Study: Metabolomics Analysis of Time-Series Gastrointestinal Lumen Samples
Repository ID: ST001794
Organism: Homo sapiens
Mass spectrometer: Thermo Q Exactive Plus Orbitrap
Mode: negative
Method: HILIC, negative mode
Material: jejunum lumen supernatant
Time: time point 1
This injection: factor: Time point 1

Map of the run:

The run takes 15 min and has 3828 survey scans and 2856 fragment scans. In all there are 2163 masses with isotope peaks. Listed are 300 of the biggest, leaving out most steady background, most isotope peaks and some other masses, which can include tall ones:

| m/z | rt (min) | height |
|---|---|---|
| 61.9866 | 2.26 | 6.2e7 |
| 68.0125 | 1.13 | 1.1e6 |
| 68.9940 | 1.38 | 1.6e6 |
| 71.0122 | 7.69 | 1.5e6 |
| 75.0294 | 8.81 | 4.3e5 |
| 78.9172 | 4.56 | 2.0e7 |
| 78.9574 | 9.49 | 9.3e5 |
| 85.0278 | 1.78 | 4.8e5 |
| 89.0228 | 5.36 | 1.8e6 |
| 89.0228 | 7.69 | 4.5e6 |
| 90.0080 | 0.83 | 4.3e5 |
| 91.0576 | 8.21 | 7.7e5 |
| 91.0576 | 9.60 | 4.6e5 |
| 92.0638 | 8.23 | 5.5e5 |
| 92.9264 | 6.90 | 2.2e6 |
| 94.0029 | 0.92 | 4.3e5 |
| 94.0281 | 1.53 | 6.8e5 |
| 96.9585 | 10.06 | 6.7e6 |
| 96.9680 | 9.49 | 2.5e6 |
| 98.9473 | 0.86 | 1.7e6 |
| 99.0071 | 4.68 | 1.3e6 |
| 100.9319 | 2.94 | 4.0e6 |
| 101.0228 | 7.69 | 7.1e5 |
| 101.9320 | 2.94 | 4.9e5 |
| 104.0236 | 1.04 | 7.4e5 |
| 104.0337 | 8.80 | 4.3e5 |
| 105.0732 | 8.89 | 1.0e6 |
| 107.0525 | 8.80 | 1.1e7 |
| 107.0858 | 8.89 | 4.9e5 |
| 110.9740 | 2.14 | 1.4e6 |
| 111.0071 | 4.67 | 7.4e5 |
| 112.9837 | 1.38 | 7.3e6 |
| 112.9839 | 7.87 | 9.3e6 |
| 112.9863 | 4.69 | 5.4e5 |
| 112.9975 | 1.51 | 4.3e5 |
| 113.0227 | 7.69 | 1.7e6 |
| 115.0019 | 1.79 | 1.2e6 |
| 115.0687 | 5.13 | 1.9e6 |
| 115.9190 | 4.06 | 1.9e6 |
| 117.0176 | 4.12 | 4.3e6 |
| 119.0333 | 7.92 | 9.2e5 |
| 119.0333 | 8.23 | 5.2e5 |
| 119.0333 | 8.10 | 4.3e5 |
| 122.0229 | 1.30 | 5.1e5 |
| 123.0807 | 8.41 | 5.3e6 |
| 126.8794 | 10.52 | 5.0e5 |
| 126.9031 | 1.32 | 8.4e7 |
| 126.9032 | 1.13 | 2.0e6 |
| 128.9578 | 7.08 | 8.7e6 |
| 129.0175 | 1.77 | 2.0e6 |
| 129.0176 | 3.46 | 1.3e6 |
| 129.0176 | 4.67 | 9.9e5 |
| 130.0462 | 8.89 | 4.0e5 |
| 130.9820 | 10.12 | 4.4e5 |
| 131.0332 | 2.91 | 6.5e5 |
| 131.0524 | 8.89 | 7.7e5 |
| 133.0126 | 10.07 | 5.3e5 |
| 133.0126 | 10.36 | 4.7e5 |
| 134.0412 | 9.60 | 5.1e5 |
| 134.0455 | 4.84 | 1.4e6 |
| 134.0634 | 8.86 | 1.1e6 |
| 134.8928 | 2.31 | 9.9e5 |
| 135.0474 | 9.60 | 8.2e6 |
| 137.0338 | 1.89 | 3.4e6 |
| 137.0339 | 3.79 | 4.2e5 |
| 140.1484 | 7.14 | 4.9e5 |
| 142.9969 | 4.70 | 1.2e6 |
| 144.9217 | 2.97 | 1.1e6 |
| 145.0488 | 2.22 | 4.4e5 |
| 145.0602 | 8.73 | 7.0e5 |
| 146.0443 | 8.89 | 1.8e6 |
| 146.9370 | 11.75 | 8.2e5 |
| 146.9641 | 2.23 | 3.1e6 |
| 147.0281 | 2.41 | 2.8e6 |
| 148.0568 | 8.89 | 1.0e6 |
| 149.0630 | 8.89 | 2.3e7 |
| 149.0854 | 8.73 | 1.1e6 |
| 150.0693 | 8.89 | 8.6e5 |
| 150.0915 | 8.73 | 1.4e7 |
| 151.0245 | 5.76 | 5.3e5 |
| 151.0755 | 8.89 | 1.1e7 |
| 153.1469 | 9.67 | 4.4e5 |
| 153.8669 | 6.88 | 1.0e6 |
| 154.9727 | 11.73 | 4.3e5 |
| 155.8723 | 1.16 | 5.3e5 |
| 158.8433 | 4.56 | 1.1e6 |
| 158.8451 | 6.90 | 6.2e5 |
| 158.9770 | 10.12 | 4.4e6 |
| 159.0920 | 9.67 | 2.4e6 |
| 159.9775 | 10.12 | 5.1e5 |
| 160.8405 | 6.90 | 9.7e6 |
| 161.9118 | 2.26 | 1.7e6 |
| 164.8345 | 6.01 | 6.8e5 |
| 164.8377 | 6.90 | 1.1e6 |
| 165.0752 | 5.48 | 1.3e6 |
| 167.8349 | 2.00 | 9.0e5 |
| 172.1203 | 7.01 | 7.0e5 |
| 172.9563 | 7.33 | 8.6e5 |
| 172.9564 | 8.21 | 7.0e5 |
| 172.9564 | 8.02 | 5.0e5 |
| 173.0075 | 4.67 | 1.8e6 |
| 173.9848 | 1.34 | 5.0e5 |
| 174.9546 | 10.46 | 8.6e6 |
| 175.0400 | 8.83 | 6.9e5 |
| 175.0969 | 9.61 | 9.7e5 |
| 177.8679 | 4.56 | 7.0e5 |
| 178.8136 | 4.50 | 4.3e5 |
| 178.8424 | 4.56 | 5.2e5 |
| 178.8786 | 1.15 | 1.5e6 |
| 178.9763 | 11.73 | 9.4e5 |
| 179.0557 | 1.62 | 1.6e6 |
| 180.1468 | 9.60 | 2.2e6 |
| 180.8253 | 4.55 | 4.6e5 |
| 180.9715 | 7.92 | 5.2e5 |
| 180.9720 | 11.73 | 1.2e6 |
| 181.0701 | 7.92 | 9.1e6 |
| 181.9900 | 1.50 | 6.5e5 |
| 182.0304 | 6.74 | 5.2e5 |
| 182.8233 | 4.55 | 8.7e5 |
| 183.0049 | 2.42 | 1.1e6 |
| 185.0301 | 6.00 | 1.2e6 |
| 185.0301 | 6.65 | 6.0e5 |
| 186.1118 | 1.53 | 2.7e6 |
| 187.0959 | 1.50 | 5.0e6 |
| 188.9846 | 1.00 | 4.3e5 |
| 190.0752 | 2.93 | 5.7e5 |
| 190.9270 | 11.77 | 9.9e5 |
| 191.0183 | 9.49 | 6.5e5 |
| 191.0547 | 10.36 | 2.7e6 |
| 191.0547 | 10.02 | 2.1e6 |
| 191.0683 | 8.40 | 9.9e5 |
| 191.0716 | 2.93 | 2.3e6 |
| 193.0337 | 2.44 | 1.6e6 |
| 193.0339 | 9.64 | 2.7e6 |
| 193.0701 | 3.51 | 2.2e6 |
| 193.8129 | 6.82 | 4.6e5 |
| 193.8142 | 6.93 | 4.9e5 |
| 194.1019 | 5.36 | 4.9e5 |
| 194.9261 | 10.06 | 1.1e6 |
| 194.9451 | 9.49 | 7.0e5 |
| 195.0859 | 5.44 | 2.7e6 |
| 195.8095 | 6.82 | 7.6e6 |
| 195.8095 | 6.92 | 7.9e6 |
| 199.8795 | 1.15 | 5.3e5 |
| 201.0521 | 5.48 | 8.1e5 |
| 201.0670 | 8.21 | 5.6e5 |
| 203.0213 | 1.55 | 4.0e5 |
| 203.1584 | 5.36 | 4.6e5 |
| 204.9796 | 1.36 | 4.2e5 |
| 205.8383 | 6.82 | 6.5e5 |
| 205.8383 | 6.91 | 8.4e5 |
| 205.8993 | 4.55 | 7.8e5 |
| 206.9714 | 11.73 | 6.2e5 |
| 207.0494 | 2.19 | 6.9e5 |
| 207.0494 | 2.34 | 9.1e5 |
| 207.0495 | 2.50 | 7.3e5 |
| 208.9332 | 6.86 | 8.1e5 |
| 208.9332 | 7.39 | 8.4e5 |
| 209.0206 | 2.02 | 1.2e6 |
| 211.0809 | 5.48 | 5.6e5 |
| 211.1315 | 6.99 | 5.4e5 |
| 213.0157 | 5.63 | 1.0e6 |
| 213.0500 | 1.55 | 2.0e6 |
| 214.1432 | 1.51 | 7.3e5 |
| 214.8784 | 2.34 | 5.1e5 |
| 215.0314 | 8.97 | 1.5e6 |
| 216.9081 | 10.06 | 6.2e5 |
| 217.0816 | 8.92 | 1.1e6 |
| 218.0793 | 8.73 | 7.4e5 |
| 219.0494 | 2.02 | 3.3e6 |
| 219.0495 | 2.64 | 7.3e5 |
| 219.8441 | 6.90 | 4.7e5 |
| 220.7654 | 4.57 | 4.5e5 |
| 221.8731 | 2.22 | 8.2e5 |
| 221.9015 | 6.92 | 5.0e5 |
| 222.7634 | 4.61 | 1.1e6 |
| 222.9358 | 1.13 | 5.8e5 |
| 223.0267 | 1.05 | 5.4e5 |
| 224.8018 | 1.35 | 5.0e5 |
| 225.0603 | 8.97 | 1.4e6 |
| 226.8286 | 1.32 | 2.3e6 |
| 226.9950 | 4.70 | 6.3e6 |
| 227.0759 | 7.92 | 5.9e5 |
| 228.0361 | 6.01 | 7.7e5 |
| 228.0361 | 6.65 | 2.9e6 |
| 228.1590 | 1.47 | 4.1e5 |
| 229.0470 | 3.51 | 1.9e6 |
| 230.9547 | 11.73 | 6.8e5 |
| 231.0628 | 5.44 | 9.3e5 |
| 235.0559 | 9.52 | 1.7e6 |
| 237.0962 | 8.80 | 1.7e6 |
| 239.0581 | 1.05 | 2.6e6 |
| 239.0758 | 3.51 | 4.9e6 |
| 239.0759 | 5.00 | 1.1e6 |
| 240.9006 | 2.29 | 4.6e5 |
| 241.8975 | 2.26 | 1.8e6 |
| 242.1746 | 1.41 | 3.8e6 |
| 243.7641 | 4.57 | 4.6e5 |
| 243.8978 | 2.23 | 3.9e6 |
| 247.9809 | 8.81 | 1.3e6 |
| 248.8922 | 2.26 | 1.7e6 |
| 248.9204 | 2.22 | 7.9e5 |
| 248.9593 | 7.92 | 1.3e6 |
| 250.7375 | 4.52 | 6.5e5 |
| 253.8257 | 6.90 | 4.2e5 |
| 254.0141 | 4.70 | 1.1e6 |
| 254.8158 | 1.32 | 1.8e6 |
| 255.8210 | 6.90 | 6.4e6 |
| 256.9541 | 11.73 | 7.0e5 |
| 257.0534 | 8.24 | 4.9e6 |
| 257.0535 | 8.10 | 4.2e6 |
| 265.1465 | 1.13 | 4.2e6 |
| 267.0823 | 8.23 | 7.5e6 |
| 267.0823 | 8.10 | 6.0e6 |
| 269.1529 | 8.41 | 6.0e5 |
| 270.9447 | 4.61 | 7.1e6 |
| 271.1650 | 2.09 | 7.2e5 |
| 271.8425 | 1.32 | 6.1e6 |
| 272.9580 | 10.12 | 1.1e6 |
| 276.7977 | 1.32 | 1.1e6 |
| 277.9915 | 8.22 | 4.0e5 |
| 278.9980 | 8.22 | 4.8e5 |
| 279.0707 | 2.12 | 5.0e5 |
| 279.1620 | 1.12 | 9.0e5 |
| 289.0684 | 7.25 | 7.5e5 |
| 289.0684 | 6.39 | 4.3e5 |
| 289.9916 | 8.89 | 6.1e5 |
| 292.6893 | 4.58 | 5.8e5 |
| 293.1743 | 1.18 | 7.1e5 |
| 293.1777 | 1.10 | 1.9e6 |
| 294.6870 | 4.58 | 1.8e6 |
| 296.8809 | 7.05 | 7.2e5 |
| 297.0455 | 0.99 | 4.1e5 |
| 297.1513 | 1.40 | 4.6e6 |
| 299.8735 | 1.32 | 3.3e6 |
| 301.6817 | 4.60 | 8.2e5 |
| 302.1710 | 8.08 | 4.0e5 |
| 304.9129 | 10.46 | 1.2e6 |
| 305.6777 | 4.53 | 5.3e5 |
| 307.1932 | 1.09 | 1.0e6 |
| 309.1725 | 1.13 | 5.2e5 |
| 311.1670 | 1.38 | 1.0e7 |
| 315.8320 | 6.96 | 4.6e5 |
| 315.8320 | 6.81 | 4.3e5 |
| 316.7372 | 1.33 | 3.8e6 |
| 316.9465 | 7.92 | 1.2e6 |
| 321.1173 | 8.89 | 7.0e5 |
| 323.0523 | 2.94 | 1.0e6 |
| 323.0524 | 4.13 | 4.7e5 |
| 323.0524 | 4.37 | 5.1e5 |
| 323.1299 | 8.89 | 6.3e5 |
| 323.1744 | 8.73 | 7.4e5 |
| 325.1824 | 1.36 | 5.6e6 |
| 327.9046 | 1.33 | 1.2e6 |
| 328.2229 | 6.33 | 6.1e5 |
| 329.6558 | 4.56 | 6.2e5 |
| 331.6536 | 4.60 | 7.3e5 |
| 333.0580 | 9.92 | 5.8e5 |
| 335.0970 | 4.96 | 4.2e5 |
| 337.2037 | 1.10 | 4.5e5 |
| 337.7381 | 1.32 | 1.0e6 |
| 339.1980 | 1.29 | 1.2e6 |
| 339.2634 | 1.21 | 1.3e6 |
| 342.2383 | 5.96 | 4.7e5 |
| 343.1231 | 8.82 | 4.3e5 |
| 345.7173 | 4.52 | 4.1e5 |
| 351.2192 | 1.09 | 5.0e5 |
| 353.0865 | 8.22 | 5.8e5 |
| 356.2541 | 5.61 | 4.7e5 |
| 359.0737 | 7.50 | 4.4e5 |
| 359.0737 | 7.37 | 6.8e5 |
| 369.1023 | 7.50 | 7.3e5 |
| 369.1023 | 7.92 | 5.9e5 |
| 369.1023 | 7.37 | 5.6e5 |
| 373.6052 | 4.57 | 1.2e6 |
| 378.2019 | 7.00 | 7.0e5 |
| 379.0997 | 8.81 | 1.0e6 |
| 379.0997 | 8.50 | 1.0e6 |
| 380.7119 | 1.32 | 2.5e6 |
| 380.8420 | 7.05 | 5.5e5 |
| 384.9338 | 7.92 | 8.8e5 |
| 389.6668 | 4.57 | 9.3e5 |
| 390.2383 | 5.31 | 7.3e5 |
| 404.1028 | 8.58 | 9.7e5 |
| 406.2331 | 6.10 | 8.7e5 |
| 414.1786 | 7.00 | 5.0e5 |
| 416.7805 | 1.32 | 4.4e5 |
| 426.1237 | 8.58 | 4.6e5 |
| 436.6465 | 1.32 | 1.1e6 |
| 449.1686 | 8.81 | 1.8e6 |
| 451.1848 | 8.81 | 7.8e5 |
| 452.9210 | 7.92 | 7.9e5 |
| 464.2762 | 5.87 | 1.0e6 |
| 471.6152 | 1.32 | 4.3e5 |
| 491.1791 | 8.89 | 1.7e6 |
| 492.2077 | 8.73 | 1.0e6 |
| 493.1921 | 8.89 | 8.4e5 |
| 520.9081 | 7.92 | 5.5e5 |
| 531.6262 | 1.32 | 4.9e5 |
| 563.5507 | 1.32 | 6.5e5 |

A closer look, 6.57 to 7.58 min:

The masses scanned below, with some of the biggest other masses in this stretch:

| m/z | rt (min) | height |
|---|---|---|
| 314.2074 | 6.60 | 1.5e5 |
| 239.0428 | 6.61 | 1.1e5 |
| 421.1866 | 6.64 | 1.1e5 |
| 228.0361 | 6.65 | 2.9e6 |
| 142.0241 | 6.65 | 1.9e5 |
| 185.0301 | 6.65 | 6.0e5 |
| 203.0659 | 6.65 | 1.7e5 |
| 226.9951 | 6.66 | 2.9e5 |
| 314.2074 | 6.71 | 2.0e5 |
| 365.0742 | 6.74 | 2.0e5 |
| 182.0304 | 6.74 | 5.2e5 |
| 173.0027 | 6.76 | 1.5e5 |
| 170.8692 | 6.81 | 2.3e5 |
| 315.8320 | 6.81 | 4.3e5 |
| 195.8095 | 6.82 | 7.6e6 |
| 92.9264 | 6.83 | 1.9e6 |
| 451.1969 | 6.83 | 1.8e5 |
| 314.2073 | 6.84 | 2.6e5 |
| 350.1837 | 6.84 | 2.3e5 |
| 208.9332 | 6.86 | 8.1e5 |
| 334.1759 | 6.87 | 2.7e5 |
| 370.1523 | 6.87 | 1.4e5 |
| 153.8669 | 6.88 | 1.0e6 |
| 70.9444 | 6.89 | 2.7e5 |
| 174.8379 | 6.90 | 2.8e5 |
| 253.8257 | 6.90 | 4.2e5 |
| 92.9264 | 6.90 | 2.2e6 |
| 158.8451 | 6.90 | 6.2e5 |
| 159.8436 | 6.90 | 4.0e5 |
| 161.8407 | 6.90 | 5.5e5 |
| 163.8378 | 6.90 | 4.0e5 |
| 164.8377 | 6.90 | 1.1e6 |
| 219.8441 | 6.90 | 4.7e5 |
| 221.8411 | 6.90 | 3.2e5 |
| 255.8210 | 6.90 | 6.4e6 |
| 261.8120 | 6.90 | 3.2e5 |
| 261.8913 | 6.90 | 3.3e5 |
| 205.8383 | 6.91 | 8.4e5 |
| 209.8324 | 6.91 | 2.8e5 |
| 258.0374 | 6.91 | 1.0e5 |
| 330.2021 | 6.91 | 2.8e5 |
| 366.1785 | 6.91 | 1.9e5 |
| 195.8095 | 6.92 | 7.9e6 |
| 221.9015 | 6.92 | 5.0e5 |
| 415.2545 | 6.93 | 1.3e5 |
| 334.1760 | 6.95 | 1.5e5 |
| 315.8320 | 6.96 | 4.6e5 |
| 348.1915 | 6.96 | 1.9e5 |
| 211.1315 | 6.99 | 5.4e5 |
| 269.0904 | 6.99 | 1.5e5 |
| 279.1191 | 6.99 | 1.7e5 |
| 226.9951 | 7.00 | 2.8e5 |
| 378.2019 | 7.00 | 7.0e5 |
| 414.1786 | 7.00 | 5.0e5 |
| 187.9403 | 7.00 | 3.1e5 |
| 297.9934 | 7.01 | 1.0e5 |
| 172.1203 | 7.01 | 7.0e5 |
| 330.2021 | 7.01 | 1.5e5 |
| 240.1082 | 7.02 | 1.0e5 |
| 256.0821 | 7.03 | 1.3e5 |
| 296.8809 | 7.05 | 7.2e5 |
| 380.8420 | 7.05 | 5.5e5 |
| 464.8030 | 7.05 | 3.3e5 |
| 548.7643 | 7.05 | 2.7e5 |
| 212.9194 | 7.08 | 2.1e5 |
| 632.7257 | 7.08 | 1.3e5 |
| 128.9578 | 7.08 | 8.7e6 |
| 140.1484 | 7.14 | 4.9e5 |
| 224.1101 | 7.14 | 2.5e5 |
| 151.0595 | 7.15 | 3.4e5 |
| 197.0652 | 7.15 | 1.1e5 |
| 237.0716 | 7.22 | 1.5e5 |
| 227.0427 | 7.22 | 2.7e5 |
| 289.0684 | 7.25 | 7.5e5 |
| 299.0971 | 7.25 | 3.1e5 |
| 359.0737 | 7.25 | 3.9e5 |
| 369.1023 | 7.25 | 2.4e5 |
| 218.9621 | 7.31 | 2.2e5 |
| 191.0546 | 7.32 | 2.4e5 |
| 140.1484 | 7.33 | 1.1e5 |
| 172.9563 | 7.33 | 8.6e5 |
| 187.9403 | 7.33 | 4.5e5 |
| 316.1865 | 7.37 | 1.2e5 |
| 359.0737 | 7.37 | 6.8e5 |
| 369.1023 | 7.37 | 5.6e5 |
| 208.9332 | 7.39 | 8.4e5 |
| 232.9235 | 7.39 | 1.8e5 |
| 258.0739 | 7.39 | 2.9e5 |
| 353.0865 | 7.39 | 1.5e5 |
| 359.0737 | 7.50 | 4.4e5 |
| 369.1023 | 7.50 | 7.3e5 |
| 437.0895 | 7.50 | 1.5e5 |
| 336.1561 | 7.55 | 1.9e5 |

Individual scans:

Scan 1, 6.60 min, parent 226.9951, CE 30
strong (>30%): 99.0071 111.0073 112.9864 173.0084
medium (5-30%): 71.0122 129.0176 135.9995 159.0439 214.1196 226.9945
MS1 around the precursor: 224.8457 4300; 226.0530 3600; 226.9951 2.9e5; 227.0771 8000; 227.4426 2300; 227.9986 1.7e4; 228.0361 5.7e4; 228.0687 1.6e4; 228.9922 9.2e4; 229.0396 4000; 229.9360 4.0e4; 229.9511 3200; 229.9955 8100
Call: C6H8ClO7-; most likely C6H9ClO7 as [M-H]-. No structure assigned. This scan alone may not settle the call.
Possible structures (probability): O=C1OC(C(O)CO)C2(O)OC12O as [M+Cl]-: 6%; 5-[(1S)-1,2-dihydroxyethyl]-4-hydroperoxyoxolane-2,3-dione, O=C1OC(C(O)CO)C(OO)C1=O as [M+Cl]-: 5%; 5-[(1S)-1,2-dihydroxyethyl]-3,3-dihydroxyoxolane-2,4-dione, O=C1OC(C(O)CO)C(=O)C1(O)O as [M+Cl]-: 5%; O=C(O)C(O)C(O)C(Cl)C(O)C(=O)O as [M-H]- (in silico): 3%; other: 81%
Assigned peaks: 226.9945 = C6H8ClO7- precursor; 173.0084 = C6H5O6-; 129.0176 = C5H5O4- (loss of CH3ClO3); 112.9864 = C4HO4-; 111.0073 = C5H3O3-; 99.0071 = C4H3O3- (loss of C2H5ClO4); 71.0122 = C3H3O2- (loss of C3H5ClO5)

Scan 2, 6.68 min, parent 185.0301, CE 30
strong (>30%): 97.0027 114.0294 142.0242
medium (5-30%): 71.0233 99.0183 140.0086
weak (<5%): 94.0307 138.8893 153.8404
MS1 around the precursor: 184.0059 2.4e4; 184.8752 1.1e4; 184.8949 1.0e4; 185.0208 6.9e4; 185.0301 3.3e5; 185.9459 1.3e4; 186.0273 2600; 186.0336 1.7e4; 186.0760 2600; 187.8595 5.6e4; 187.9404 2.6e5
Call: Tentative composition C5H5N4O4-.
Assigned peaks: 142.0242 = C4H4N3O3- (loss of HNCO); 140.0086 = C4H2N3O3- (loss of CH3NO); 114.0294 = C3H4N3O2- (loss of C2HNO2); 99.0183 = C3H3N2O2- (loss of C2H2N2O2); 97.0027 = C3HN2O2- (loss of C2H4N2O2); 71.0233 = C2H3N2O- (loss of C3H2N2O3)

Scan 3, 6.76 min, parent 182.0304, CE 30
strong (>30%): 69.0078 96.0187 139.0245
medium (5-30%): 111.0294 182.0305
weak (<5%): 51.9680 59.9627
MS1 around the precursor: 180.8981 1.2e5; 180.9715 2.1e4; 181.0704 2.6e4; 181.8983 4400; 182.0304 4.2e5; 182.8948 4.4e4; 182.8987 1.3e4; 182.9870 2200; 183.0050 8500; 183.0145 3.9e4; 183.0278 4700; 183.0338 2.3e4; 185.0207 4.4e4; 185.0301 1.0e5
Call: C5H4N5O3-; most likely C5H5N5O3 as [M-H]-. No structure assigned.
Possible structures for C5H5N5O3 [M-H]- (probability): Spiroiminodihydantoin, NC1=NC2(NC(=O)NC2=O)C(=O)N1: 21%; 5-amino-3,7-dihydropurine-2,6,8-trione, NC12NC(=O)N=C1NC(=O)NC2=O: 9%; 2-amino-4-hydroxy-1,9-dihydropurine-6,8-dione, NC1=NC2(O)NC(=O)N=C2C(=O)N1: 6%; other: 64%
Assigned peaks: 182.0305 = C5H4N5O3- precursor; 139.0245 = C4H3N4O2- (loss of HNCO); 96.0187 = C3H2N3O- (loss of C2H2N2O2); 69.0078 = C2HN2O- (loss of C3H3N3O2)

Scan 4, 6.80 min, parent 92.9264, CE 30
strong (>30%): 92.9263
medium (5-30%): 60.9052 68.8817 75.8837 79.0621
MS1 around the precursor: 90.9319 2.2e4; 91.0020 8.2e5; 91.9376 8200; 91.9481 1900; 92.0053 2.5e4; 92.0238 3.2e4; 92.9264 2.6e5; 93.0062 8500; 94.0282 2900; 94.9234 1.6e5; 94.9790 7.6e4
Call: Reads as inorganic or metal-containing ion.

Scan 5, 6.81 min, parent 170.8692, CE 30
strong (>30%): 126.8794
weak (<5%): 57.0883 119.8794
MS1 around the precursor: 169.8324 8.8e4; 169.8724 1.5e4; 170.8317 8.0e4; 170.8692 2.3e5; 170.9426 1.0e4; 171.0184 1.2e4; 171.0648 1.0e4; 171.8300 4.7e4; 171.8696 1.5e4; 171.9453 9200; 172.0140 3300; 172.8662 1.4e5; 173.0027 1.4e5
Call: Reads as inorganic or metal-containing ion.

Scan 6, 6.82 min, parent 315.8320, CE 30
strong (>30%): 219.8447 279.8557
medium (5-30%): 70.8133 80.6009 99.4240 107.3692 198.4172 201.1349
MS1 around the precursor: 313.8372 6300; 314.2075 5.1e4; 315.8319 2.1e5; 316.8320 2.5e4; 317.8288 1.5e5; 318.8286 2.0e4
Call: Reads as inorganic or metal-containing ion. This scan alone may not settle the call.

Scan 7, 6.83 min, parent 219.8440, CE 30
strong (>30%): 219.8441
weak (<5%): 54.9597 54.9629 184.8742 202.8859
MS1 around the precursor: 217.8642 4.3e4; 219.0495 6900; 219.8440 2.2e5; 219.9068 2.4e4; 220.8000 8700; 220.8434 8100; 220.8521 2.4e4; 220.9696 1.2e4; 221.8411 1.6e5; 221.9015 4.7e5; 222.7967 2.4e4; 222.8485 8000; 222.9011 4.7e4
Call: Reads as inorganic or metal-containing ion.

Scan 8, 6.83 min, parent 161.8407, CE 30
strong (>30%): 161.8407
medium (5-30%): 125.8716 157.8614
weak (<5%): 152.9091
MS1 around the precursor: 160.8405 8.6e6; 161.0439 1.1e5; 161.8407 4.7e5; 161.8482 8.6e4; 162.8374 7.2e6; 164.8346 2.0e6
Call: Reads as inorganic or metal-containing ion.

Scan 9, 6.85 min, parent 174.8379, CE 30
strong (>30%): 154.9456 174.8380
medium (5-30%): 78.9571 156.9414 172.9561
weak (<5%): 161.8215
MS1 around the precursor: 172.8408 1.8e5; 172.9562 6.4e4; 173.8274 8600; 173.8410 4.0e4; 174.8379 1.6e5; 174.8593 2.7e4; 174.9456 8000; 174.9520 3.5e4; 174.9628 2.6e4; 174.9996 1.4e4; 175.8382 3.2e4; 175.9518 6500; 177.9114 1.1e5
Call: Reads as inorganic or metal-containing ion.

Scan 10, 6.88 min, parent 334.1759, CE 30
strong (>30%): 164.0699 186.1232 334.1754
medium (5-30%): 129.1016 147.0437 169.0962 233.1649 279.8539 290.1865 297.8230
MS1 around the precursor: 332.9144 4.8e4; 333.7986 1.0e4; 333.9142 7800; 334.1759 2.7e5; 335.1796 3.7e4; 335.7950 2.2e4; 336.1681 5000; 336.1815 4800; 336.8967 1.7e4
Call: C17H24N3O4-; most likely C17H25N3O4 as [M-H]-. No structure assigned.
Possible structures for C17H25N3O4 [M-H]- (probability): Gly-Leu-Phe, CC(C)CC(NC(=O)CN)C(=O)NC(Cc1ccccc1)C(=O)O: 8%; Gly-Ile-Phe, CCC(C)C(NC(=O)CN)C(=O)NC(Cc1ccccc1)C(=O)O: 4%; other: 88%
Assigned peaks: 334.1754 = C17H24N3O4- precursor; 233.1649 = C14H21N2O- (loss of C3H3NO3); 186.1232 = C8H16N3O2- (loss of C9H8O2); 169.0962 = C8H13N2O2- (loss of C9H11NO2); 164.0699 = C9H10NO2- (loss of C8H14N2O2); 147.0437 = C9H7O2- (loss of C8H17N3O2); 129.1016 = C6H13N2O-

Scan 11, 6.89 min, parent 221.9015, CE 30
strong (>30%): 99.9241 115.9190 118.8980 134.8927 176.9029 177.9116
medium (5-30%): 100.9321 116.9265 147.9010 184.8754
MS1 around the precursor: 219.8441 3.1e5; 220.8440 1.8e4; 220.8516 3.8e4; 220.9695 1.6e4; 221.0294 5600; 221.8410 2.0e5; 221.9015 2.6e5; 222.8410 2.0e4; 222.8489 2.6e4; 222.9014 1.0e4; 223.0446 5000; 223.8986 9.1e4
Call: Reads as inorganic or metal-containing ion.

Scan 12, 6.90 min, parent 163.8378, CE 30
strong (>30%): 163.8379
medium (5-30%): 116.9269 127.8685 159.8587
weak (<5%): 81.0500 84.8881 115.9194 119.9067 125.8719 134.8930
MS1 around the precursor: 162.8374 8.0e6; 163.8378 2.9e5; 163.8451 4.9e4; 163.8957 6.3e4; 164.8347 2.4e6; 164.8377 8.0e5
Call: Reads as inorganic or metal-containing ion.

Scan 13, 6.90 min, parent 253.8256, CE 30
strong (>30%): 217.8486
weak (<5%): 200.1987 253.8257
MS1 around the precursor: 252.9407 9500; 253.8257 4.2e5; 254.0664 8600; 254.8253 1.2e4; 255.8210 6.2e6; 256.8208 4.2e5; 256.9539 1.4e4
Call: Reads as inorganic or metal-containing ion.

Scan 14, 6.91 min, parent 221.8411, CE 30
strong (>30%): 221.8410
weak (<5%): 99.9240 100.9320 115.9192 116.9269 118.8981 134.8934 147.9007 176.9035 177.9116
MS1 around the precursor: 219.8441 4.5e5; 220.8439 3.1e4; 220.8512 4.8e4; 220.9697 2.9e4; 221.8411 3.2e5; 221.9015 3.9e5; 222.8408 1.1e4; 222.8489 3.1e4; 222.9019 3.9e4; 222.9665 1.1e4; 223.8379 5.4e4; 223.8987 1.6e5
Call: Reads as inorganic or metal-containing ion. The spectrum may be mixed.

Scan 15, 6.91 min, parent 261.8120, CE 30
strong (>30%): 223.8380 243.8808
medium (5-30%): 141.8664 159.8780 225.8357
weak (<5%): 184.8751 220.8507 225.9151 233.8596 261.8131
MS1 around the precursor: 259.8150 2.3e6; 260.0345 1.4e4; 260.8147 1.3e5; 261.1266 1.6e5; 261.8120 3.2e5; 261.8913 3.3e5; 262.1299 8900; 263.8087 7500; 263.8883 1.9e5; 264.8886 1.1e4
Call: Reads as inorganic or metal-containing ion. The spectrum may be mixed.

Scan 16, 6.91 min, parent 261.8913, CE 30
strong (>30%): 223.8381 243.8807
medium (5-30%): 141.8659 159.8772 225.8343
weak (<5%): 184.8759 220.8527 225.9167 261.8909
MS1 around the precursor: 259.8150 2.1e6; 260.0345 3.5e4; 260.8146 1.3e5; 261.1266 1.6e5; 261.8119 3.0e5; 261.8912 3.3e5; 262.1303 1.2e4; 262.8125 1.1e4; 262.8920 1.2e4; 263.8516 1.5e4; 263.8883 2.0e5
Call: Reads as inorganic or metal-containing ion.

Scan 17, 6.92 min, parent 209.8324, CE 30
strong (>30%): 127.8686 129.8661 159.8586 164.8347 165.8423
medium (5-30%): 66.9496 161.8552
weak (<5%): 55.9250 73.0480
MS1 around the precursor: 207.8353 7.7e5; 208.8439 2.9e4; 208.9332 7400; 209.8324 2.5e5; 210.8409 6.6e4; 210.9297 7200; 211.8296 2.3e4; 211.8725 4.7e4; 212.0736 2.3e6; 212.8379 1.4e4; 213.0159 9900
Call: Reads as inorganic or metal-containing ion.

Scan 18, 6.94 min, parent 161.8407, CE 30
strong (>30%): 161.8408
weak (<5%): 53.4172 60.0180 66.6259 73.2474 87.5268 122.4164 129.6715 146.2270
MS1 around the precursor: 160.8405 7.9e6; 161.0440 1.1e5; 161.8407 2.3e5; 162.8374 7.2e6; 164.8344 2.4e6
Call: Reads as inorganic or metal-containing ion. This scan alone may not settle the call.

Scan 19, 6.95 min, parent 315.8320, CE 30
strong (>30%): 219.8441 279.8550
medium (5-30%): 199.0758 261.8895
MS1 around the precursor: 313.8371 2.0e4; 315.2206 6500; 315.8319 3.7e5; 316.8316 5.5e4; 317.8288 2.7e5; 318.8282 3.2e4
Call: Reads as inorganic or metal-containing ion.

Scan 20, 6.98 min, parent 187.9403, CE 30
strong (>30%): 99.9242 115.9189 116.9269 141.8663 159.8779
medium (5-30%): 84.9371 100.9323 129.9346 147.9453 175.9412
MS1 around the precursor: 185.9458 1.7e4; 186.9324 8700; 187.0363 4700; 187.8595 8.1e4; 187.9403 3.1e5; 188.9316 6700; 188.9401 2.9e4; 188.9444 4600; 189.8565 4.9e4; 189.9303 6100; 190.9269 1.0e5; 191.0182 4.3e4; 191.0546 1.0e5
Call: Reads as inorganic or metal-containing ion.

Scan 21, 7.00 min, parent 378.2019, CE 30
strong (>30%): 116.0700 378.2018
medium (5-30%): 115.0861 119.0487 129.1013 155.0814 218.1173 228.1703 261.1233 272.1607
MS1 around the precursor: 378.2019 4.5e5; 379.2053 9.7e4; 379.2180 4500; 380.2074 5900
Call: The ion is C19H28N3O5-.
Assigned peaks: 378.2018 = C19H28N3O5- precursor; 261.1233 = C14H17N2O3- (loss of C5H11NO2); 228.1703 = C11H22N3O2- (loss of C8H6O3); 218.1173 = C13H16NO2- (loss of C6H12N2O3); 155.0814 = C7H11N2O2-; 129.1013 = C6H13N2O-; 119.0487 = C8H7O-; 116.0700 = C5H10NO2-; 115.0861 = C5H11N2O-

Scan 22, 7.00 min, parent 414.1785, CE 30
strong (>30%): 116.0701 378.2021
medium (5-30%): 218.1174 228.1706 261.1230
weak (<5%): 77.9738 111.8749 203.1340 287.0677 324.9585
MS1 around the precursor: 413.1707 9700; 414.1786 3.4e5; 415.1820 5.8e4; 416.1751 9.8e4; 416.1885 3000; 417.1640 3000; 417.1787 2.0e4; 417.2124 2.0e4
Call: The ion is C19H29ClN3O5-.

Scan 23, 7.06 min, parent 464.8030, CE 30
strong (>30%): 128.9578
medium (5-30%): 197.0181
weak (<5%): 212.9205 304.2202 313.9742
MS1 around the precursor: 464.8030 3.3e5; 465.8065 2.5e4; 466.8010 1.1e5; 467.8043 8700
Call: Reads as inorganic or metal-containing ion.

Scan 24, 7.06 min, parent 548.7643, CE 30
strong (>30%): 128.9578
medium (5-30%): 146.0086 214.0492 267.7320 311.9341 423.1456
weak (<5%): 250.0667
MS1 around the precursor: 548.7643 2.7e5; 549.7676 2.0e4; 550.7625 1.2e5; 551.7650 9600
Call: Reads as inorganic or metal-containing ion.

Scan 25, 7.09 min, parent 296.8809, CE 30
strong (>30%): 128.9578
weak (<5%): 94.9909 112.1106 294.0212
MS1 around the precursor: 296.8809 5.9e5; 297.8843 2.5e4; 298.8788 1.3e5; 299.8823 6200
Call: Reads as inorganic or metal-containing ion.

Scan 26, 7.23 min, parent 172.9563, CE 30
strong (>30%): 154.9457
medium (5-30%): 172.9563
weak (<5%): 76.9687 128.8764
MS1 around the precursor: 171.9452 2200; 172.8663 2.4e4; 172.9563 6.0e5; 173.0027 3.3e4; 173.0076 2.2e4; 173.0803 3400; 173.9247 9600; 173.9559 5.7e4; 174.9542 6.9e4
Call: Reads as inorganic or metal-containing ion. This scan alone may not settle the call.

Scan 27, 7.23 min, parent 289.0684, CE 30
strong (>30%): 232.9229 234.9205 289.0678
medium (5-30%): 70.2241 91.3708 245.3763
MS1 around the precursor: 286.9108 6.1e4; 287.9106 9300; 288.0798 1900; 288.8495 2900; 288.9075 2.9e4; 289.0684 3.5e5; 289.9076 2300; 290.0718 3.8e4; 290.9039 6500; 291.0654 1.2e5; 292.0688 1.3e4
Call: Tentative composition C10H13N2O8-. This ion alone may not settle the call. Some main peaks are unassigned, so the spectrum may be mixed.

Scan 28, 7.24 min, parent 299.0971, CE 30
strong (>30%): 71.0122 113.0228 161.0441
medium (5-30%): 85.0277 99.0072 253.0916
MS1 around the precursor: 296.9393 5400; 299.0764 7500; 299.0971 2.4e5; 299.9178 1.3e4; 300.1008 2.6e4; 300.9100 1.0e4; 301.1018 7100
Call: The ion is C10H19O10-.
Assigned peaks: 253.0916 = C9H17O8- (loss of CH2O2); 161.0441 = C6H9O5- (loss of C4H10O5); 113.0228 = C5H5O3-; 99.0072 = C4H3O3-; 85.0277 = C4H5O2-; 71.0122 = C3H3O2-

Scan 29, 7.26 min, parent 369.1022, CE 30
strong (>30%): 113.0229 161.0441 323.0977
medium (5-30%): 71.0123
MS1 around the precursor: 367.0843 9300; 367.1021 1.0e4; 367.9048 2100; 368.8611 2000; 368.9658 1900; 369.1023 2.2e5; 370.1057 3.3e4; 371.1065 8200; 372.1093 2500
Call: The ion is C13H21O12-.
Assigned peaks: 161.0441 = C6H9O5-; 113.0229 = C5H5O3-; 71.0123 = C3H3O2-

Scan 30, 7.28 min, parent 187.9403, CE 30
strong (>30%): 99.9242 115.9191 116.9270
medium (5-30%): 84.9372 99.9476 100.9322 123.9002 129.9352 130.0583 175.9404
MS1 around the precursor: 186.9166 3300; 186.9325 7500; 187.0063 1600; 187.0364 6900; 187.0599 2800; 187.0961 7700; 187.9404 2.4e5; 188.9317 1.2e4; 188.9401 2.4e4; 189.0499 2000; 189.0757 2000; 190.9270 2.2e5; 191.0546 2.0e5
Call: Reads as inorganic or metal-containing ion.

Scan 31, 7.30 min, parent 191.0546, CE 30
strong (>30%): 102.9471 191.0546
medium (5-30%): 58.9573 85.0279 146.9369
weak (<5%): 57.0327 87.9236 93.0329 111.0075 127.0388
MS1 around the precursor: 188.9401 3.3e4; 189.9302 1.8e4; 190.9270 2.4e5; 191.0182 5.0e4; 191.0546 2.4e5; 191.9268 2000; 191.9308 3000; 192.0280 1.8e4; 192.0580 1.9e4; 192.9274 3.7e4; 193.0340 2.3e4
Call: The ion is C7H11O6-. The spectrum may be mixed.

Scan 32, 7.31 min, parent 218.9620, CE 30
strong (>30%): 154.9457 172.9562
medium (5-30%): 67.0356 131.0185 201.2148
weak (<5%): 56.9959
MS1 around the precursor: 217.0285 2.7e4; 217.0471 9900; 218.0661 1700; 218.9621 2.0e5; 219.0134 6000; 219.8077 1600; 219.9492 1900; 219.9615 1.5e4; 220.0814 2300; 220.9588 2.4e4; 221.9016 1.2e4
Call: Mass differences fit CH2O2 to 172.9562, CH2O2 + H2O to 154.9457. Ranked ion formulas (unconfirmed): C6H4ClN2O3S- 0.36.

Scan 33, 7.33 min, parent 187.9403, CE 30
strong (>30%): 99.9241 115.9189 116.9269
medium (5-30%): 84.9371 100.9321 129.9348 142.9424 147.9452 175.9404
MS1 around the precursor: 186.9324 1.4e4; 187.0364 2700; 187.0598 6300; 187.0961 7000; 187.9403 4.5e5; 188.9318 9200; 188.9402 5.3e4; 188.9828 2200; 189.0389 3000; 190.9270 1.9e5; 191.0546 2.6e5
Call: Reads as inorganic or metal-containing ion.

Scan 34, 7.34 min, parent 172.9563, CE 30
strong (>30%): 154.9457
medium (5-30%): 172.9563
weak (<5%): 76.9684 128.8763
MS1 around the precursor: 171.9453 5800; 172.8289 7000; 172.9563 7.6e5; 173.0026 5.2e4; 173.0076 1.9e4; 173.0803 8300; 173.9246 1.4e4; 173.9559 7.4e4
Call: Reads as inorganic or metal-containing ion. This scan alone may not settle the call.

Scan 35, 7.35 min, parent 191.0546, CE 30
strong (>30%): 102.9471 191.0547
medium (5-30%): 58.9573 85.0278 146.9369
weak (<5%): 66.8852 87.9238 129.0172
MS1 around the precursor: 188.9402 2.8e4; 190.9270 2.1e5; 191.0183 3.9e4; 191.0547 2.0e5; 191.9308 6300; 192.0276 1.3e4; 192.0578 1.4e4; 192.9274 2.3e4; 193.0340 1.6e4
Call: Tentative composition C7H11O6-. This scan alone may not settle the call. The spectrum may be mixed.

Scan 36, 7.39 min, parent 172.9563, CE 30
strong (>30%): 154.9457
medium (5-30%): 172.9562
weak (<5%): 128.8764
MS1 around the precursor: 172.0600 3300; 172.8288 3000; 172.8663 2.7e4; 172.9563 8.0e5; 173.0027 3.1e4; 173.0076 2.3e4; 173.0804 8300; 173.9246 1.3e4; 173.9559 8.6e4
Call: Reads as inorganic or metal-containing ion. This scan alone may not settle the call.

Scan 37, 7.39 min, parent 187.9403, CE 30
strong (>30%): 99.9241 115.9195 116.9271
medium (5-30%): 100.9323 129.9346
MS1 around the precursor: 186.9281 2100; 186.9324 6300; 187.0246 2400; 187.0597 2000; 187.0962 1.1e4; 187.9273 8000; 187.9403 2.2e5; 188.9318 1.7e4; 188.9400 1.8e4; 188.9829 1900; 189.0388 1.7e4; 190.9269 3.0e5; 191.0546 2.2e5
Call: Reads as inorganic or metal-containing ion.

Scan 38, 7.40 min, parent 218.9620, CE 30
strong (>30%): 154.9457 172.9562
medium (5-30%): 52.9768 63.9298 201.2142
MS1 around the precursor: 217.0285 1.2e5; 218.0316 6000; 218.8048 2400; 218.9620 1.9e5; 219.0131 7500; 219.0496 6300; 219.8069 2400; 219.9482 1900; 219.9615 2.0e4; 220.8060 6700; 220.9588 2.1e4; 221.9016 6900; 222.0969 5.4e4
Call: Mass differences fit CH2O2 to 172.9562, CH2O2 + H2O to 154.9457. Ranked ion formulas (unconfirmed): C6H4ClN2O3S- 0.19.

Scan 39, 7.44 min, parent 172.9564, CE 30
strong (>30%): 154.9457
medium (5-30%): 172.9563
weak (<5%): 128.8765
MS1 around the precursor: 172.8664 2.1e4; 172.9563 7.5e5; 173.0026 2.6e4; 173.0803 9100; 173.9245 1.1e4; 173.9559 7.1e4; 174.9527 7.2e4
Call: Reads as inorganic or metal-containing ion. This scan alone may not settle the call.

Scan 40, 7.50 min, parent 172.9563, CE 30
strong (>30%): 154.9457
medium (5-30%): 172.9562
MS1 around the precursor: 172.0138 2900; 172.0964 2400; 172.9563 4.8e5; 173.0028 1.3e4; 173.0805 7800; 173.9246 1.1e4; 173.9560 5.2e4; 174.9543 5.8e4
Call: Reads as inorganic or metal-containing ion. This scan alone may not settle the call.

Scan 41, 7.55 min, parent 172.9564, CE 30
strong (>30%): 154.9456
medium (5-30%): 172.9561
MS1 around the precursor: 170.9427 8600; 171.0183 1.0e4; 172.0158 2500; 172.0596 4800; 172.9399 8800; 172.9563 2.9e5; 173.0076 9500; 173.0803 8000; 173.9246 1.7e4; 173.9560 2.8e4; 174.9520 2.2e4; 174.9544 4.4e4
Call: Reads as inorganic or metal-containing ion. This scan alone may not settle the call.

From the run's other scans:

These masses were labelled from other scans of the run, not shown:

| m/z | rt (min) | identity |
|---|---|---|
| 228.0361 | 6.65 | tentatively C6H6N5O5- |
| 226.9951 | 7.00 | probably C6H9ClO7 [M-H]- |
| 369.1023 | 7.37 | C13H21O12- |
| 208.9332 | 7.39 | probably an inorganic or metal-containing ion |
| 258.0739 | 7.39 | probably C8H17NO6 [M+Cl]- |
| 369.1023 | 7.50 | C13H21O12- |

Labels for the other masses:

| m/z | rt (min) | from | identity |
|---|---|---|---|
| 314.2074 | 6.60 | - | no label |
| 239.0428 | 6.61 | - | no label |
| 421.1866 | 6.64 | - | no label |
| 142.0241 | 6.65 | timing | probably an in-source fragment of the molecule that gives 185.0301 (tentatively C5H5N4O4-) |
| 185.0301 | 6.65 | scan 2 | tentatively C5H5N4O4- |
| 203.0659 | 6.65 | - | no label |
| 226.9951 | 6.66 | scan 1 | probably C6H9ClO7 [M-H]- |
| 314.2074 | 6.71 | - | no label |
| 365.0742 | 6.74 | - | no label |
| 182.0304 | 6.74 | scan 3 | probably C5H5N5O3 [M-H]- |
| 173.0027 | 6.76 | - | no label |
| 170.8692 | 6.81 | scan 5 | probably an inorganic or metal-containing ion |
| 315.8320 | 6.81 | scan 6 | probably an inorganic or metal-containing ion |
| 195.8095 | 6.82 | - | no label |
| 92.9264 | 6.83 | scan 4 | probably an inorganic or metal-containing ion |
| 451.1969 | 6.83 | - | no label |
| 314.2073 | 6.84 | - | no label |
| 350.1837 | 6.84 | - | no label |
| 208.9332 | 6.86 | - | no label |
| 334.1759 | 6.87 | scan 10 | probably C17H25N3O4 [M-H]- |
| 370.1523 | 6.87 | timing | probably [M+Cl]- of the molecule that gives 334.1759 (C17H25N3O4) |
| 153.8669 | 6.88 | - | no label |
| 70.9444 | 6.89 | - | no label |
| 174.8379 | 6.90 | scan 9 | probably an inorganic or metal-containing ion |
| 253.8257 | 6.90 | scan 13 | probably an inorganic or metal-containing ion |
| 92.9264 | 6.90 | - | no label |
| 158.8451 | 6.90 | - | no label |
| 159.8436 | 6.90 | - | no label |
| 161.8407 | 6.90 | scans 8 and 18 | probably an inorganic or metal-containing ion |
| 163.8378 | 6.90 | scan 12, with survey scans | probably an isotope peak of 161.8407 |
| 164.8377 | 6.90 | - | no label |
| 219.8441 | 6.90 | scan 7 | probably an inorganic or metal-containing ion |
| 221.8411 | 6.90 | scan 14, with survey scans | probably an isotope peak of 219.8441 |
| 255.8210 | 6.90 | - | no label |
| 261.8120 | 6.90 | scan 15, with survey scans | probably an isotope peak of 259.8150 |
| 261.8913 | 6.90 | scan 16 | probably an inorganic or metal-containing ion |
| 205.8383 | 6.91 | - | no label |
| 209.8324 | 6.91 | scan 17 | probably an inorganic or metal-containing ion |
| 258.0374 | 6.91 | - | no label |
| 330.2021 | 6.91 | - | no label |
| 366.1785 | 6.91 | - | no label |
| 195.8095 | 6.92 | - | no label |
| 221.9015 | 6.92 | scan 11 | probably an inorganic or metal-containing ion |
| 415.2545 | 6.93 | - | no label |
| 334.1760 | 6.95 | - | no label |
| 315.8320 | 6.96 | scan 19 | probably an inorganic or metal-containing ion |
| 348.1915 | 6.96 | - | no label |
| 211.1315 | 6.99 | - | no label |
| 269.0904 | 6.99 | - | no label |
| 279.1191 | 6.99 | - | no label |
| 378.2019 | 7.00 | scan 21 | C19H28N3O5- |
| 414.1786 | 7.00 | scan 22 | probably C19H29ClN3O5- |
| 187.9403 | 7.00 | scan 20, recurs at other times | probably an inorganic or metal-containing ion (perhaps background, or a peak's tail) |
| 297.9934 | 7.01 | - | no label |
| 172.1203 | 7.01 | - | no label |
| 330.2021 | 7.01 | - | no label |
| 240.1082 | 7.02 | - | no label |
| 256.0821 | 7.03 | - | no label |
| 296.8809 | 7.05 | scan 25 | probably an inorganic or metal-containing ion |
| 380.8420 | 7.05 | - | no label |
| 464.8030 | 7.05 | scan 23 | probably an inorganic or metal-containing ion |
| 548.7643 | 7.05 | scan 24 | probably an inorganic or metal-containing ion |
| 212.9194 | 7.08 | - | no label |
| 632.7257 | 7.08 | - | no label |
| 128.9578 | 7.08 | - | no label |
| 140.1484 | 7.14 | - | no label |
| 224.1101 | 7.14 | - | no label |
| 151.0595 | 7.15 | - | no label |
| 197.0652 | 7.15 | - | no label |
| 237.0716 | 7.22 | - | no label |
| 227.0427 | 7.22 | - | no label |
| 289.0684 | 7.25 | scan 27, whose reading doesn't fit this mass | no label |
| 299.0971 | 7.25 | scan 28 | C10H19O10- |
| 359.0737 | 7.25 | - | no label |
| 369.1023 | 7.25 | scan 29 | C13H21O12- |
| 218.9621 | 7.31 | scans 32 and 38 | no label |
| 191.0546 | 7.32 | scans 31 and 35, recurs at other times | probably C7H11O6- (the spectrum may be mixed) (perhaps background, or a peak's tail) |
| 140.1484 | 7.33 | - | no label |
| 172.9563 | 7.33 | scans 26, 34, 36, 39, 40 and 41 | probably an inorganic or metal-containing ion |
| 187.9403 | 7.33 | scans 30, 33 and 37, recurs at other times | probably an inorganic or metal-containing ion (perhaps background, or a peak's tail) |
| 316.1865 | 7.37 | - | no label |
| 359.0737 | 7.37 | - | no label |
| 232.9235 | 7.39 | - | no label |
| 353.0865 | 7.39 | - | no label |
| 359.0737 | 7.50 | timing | probably [M+Cl]- of the molecule that gives 369.1023 (C12H20O10) |
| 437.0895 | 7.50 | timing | probably [M+HCOO+HCOONa]- of the molecule that gives 369.1023 (C12H20O10) |
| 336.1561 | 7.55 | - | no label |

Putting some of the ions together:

- At 6.87 min, 2 masses probably come from one molecule, C17H25N3O4: 334.1759 [M-H]- and 370.1523 [M+Cl]-.
- At 7.50 min, 3 masses probably come from one molecule, C12H20O10: 369.1023 [M+HCOO]-, 359.0737 [M+Cl]- and 437.0895 [M+HCOO+HCOONa]-.